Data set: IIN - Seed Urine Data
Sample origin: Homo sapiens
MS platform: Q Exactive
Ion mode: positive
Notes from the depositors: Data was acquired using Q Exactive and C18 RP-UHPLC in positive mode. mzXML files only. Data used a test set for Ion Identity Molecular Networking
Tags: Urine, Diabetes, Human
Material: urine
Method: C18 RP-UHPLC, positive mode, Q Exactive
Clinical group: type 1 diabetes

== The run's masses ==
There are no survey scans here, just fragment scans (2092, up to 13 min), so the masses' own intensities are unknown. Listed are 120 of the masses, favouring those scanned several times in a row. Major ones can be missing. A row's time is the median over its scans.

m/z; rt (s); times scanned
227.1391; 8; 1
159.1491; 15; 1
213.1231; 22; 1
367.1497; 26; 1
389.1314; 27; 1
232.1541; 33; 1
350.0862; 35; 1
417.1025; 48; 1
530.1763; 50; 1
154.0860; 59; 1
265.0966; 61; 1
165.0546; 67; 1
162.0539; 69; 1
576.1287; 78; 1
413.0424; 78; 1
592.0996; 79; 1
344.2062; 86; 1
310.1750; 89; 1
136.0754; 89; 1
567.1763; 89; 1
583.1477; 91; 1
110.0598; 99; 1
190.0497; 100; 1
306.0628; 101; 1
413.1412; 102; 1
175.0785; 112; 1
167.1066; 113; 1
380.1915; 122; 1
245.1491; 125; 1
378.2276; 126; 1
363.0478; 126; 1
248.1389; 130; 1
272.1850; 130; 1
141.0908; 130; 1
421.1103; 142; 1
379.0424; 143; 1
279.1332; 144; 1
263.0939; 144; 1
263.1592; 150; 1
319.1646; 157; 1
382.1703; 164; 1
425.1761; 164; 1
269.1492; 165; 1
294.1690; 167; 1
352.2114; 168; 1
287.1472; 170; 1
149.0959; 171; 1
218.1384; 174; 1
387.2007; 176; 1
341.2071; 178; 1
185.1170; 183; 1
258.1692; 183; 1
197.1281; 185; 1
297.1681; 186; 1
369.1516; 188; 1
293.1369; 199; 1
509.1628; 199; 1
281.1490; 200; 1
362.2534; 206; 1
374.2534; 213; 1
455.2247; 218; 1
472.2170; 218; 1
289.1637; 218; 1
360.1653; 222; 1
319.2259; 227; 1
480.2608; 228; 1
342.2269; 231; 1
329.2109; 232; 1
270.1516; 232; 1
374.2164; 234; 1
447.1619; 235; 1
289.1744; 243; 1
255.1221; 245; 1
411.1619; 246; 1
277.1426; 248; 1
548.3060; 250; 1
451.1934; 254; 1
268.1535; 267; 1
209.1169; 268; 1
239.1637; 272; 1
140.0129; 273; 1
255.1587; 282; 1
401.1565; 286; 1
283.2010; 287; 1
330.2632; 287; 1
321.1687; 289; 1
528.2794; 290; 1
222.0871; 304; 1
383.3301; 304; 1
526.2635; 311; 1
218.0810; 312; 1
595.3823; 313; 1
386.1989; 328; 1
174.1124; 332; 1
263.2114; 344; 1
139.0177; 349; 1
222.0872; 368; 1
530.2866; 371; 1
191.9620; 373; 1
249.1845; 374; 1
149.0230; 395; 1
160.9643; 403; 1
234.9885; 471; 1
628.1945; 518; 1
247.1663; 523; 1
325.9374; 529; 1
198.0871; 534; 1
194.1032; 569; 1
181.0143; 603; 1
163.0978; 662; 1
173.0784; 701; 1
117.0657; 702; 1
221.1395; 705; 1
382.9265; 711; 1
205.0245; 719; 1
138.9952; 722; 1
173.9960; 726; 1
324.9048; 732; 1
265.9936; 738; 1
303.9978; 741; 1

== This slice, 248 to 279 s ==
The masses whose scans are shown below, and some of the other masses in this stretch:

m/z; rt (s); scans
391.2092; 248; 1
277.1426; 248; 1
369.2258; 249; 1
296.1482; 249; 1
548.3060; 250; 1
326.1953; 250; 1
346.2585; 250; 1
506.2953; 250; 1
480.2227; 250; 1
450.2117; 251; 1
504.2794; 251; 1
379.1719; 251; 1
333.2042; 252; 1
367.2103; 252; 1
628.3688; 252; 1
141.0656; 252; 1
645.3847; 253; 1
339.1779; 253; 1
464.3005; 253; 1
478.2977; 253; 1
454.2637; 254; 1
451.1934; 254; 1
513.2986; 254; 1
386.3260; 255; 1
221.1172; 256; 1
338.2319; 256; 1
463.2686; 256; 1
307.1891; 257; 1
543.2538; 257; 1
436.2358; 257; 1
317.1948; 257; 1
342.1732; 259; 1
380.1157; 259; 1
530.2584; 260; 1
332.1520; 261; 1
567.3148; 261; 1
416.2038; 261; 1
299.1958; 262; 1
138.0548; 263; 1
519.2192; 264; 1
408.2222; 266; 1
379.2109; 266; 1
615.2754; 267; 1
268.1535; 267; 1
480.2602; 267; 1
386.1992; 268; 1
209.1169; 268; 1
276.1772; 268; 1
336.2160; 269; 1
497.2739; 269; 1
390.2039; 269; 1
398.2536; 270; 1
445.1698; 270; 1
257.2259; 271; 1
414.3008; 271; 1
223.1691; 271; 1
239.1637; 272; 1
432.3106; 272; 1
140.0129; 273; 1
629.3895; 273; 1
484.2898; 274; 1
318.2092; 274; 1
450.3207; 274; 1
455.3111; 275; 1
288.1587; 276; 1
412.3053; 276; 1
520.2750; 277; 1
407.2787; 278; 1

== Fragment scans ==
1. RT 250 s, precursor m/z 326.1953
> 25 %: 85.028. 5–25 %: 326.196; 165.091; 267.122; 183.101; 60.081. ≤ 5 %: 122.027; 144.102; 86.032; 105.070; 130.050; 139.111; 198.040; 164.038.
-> Lipid: CAR 10:3;O (C17H27NO5, [M+H]+).

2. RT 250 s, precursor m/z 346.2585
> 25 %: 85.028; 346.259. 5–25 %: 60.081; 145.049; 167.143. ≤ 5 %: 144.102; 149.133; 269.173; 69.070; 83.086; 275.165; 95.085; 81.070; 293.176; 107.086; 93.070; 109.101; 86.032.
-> acylcarnitine; CAR 11:0;O; C18H35NO5; [M+H]+.

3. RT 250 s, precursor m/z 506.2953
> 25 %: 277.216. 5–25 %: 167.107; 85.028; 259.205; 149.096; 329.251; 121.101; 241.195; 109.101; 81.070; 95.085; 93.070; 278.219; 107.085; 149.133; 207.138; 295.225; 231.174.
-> C24H44NO10+; most likely C24H40O10 as [M+NH4]+. No structure assigned. Confidence 0.97. Likely class: Fatty Acyls.

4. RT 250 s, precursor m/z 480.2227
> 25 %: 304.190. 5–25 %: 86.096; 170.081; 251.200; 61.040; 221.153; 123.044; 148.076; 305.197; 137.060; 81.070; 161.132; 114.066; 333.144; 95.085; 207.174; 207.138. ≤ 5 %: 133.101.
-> C24H34NO9+; most likely C24H33NO9 as [M+H]+. No structure assigned. This scan alone may not settle the call. Confidence 0.72.

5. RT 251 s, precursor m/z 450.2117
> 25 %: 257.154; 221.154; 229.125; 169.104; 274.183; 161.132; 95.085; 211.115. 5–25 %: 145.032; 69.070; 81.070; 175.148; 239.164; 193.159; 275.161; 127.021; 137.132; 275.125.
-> Small ions: 161.132 C12H17+, 137.132 C10H17+, 95.085 C7H11+, 81.070 C6H9+, 69.070 C5H9+.

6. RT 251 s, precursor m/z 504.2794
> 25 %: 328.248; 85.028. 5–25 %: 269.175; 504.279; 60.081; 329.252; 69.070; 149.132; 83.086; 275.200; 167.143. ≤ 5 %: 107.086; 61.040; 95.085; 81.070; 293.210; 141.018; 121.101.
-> Ion formula probably C24H42NO10+. This scan alone may not settle the call. Confidence 0.78.

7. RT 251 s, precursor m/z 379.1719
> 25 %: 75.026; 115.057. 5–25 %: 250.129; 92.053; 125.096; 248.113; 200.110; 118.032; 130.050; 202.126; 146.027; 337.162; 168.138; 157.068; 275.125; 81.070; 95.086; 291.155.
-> C16H31N2O4S2+; most likely C16H30N2O4S2 as [M+H]+. No structure assigned. Confidence 0.81. Likely class: Carboxylic acids and derivatives.

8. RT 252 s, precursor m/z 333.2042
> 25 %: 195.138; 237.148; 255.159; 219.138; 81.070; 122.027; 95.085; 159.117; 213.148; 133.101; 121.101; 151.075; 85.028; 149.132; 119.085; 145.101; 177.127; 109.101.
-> Ion formula probably C20H29O4+. This scan alone may not settle the call. Confidence 0.76.

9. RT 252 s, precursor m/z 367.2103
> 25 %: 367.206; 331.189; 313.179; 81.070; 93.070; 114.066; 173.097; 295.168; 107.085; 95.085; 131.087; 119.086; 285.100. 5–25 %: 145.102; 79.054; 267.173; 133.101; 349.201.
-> Formula candidates: C20H31O6+, score 0.82. Mass differences fit H2O to 349.201, 2 H2O to 331.189, 3 H2O to 313.179. Small ions: 107.085 C8H11+, 95.085 C7H11+, 93.070 C7H9+, 81.070 C6H9+.

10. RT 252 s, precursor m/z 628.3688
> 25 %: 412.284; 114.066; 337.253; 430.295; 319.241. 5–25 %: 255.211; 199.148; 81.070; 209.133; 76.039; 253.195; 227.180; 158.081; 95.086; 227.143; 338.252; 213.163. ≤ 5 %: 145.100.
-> C32H54NO11+; most likely C32H53NO11 as [M+H]+. No structure assigned.

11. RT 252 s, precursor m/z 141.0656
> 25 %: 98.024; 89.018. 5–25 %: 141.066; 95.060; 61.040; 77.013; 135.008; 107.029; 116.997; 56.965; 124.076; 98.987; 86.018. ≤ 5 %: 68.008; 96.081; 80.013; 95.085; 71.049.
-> C6H9N2O2+; most likely C6H8N2O2 as [M+H]+. No structure assigned. Confidence 0.73.

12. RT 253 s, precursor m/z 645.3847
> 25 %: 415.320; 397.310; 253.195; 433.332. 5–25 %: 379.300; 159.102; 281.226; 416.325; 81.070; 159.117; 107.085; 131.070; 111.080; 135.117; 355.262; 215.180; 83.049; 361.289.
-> Ion formula probably C33H57O12+. Confidence 0.59.

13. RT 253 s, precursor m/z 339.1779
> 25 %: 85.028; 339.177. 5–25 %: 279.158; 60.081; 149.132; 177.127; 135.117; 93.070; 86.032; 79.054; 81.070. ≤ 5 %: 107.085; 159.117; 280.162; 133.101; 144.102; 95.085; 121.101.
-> Ion formula probably C16H28NaO6+. Confidence 0.63.

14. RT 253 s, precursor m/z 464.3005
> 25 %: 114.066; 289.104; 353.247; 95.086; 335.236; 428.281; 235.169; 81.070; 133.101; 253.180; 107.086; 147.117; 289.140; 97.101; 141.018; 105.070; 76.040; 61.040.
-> C26H42NO6+; most likely C26H41NO6 as [M+H]+. No structure assigned. Confidence 0.92.

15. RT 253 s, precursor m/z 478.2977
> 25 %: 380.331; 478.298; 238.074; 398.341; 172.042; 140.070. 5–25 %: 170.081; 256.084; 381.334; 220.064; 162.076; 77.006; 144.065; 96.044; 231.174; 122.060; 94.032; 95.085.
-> Ion formula probably C27H44NO4S+. This scan alone may not settle the call. Confidence 0.81.

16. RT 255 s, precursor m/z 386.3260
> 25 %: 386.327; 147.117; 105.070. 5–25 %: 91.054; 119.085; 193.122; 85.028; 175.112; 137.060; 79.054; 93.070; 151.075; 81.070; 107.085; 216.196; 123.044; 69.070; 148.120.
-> Formula only (level 4): ion C22H44NO4+; adduct uncertain.

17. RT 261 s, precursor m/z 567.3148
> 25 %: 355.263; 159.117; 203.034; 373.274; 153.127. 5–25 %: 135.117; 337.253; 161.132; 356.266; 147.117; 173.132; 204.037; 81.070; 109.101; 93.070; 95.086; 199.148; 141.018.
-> The ion is C30H47O10+. Confidence 1.00.

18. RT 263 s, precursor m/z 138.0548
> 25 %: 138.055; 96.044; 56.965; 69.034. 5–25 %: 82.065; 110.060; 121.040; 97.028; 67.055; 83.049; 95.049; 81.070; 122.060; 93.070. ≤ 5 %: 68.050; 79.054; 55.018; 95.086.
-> The ion is C7H8NO2+. Confidence 0.97.

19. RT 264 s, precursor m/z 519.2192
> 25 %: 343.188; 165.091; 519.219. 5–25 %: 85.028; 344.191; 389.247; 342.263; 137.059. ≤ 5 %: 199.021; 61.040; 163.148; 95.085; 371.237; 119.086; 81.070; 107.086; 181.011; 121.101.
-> C25H36NaO10+; most likely C25H36O10 as [M+Na]+. No structure assigned. Confidence 0.97.
Chance of each structure for C25H36O10 [M+Na]+:
  10% alpha-CMBHC glucuronide, Cc1c(C)c2c(c(C)c1OC1OC(C(=O)O)C(O)C(O)C1O)CCC(C)(CCCC(C)C(=O)O)O2
  90% something else

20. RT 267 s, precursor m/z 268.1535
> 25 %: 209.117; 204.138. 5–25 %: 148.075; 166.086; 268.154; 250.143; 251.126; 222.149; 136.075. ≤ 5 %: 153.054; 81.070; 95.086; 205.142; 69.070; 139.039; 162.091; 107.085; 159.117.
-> The ion is C14H22NO4+. Confidence 0.97.

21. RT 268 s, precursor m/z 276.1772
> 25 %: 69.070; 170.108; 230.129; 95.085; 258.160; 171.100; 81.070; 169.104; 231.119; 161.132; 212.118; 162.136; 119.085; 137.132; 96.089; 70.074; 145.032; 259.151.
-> Mass differences fit NH3 to 259.151, C2H7N to 231.119. Small ions: 161.132 C12H17+, 119.085 C9H11+, 95.085 C7H11+, 81.070 C6H9+, 69.070 C5H9+.

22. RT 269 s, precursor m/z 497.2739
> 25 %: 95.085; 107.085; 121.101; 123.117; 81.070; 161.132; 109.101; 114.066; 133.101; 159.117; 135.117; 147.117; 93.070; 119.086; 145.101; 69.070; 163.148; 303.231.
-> The ion is C26H41O9+. Confidence 0.98.

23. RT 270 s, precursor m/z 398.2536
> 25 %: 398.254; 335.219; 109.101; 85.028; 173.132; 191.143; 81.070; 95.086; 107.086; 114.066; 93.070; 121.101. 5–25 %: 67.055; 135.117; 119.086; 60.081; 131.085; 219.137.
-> CAR 14:3;O2, C21H35NO6, [M+H]+; acylcarnitine by its class-specific fragments. The places of the oxygens and of any double bond are not determined.

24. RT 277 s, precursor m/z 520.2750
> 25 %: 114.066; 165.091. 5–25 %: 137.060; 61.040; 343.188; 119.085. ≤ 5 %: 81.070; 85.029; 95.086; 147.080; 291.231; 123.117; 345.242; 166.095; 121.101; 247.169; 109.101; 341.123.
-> Small ions: 119.085 C9H11+, 114.066 C4H8N3O+.

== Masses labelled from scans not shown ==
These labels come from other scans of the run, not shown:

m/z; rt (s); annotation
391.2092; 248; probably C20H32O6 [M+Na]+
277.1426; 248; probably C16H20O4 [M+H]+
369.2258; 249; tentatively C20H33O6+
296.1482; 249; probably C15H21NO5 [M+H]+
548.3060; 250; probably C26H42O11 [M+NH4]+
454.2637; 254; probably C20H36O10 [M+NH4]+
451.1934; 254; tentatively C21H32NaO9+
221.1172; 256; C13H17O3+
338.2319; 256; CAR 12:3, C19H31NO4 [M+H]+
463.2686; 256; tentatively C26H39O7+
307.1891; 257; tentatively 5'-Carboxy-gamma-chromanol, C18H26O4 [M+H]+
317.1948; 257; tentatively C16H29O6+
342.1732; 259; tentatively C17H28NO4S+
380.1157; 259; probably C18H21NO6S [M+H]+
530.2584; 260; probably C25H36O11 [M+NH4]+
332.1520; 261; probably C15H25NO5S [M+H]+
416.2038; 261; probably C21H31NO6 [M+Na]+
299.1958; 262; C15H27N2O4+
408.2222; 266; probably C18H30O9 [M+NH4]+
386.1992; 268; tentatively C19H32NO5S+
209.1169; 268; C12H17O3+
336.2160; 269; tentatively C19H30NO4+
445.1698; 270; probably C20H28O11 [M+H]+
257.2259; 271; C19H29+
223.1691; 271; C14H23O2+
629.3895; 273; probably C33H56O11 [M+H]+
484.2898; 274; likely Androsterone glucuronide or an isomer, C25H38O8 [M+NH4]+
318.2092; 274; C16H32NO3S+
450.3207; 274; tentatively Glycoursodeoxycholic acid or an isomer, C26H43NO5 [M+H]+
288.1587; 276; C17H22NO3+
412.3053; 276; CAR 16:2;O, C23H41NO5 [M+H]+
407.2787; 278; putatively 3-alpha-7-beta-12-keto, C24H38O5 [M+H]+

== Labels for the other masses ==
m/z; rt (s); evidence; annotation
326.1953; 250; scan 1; CAR 10:3;O, C17H27NO5 [M+H]+
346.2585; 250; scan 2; CAR 11:0;O, C18H35NO5 [M+H]+
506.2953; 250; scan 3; probably C24H40O10 [M+NH4]+
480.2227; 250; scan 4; probably C24H33NO9 [M+H]+
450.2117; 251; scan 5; no label
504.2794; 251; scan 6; tentatively C24H42NO10+
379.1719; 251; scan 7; probably C16H30N2O4S2 [M+H]+
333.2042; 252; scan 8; tentatively C20H29O4+
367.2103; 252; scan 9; no label
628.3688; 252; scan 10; probably C32H53NO11 [M+H]+
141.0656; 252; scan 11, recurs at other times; probably C6H8N2O2 [M+H]+ (perhaps background, or a peak's tail)
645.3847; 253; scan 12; tentatively C33H57O12+
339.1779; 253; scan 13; tentatively C16H28NaO6+
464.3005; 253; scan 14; probably C26H41NO6 [M+H]+
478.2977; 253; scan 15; tentatively C27H44NO4S+
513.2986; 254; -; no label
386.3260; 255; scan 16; C22H44NO4+
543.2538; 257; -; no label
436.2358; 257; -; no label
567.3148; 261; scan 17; C30H47O10+
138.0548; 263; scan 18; C7H8NO2+
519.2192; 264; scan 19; probably C25H36O10 [M+Na]+
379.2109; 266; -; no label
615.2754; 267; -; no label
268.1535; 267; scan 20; C14H22NO4+
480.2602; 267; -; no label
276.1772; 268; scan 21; no label
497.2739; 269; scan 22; C26H41O9+
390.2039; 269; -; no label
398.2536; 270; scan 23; CAR 14:3;O2, C21H35NO6 [M+H]+
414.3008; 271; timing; probably [M+H-2H2O]+ of the molecule that gives 450.3207 (tentatively Glycoursodeoxycholic acid or an isomer)
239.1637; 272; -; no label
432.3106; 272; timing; probably [M+H-H2O]+ of the molecule that gives 450.3207 (tentatively Glycoursodeoxycholic acid or an isomer)
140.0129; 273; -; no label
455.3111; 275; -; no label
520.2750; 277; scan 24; no label

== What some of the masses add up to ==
- At 274 s, 3 masses probably come from one molecule, tentatively Glycoursodeoxycholic acid or an isomer (C26H43NO5): 450.3207 [M+H]+, 432.3106 [M+H-H2O]+ and 414.3008 [M+H-2H2O]+.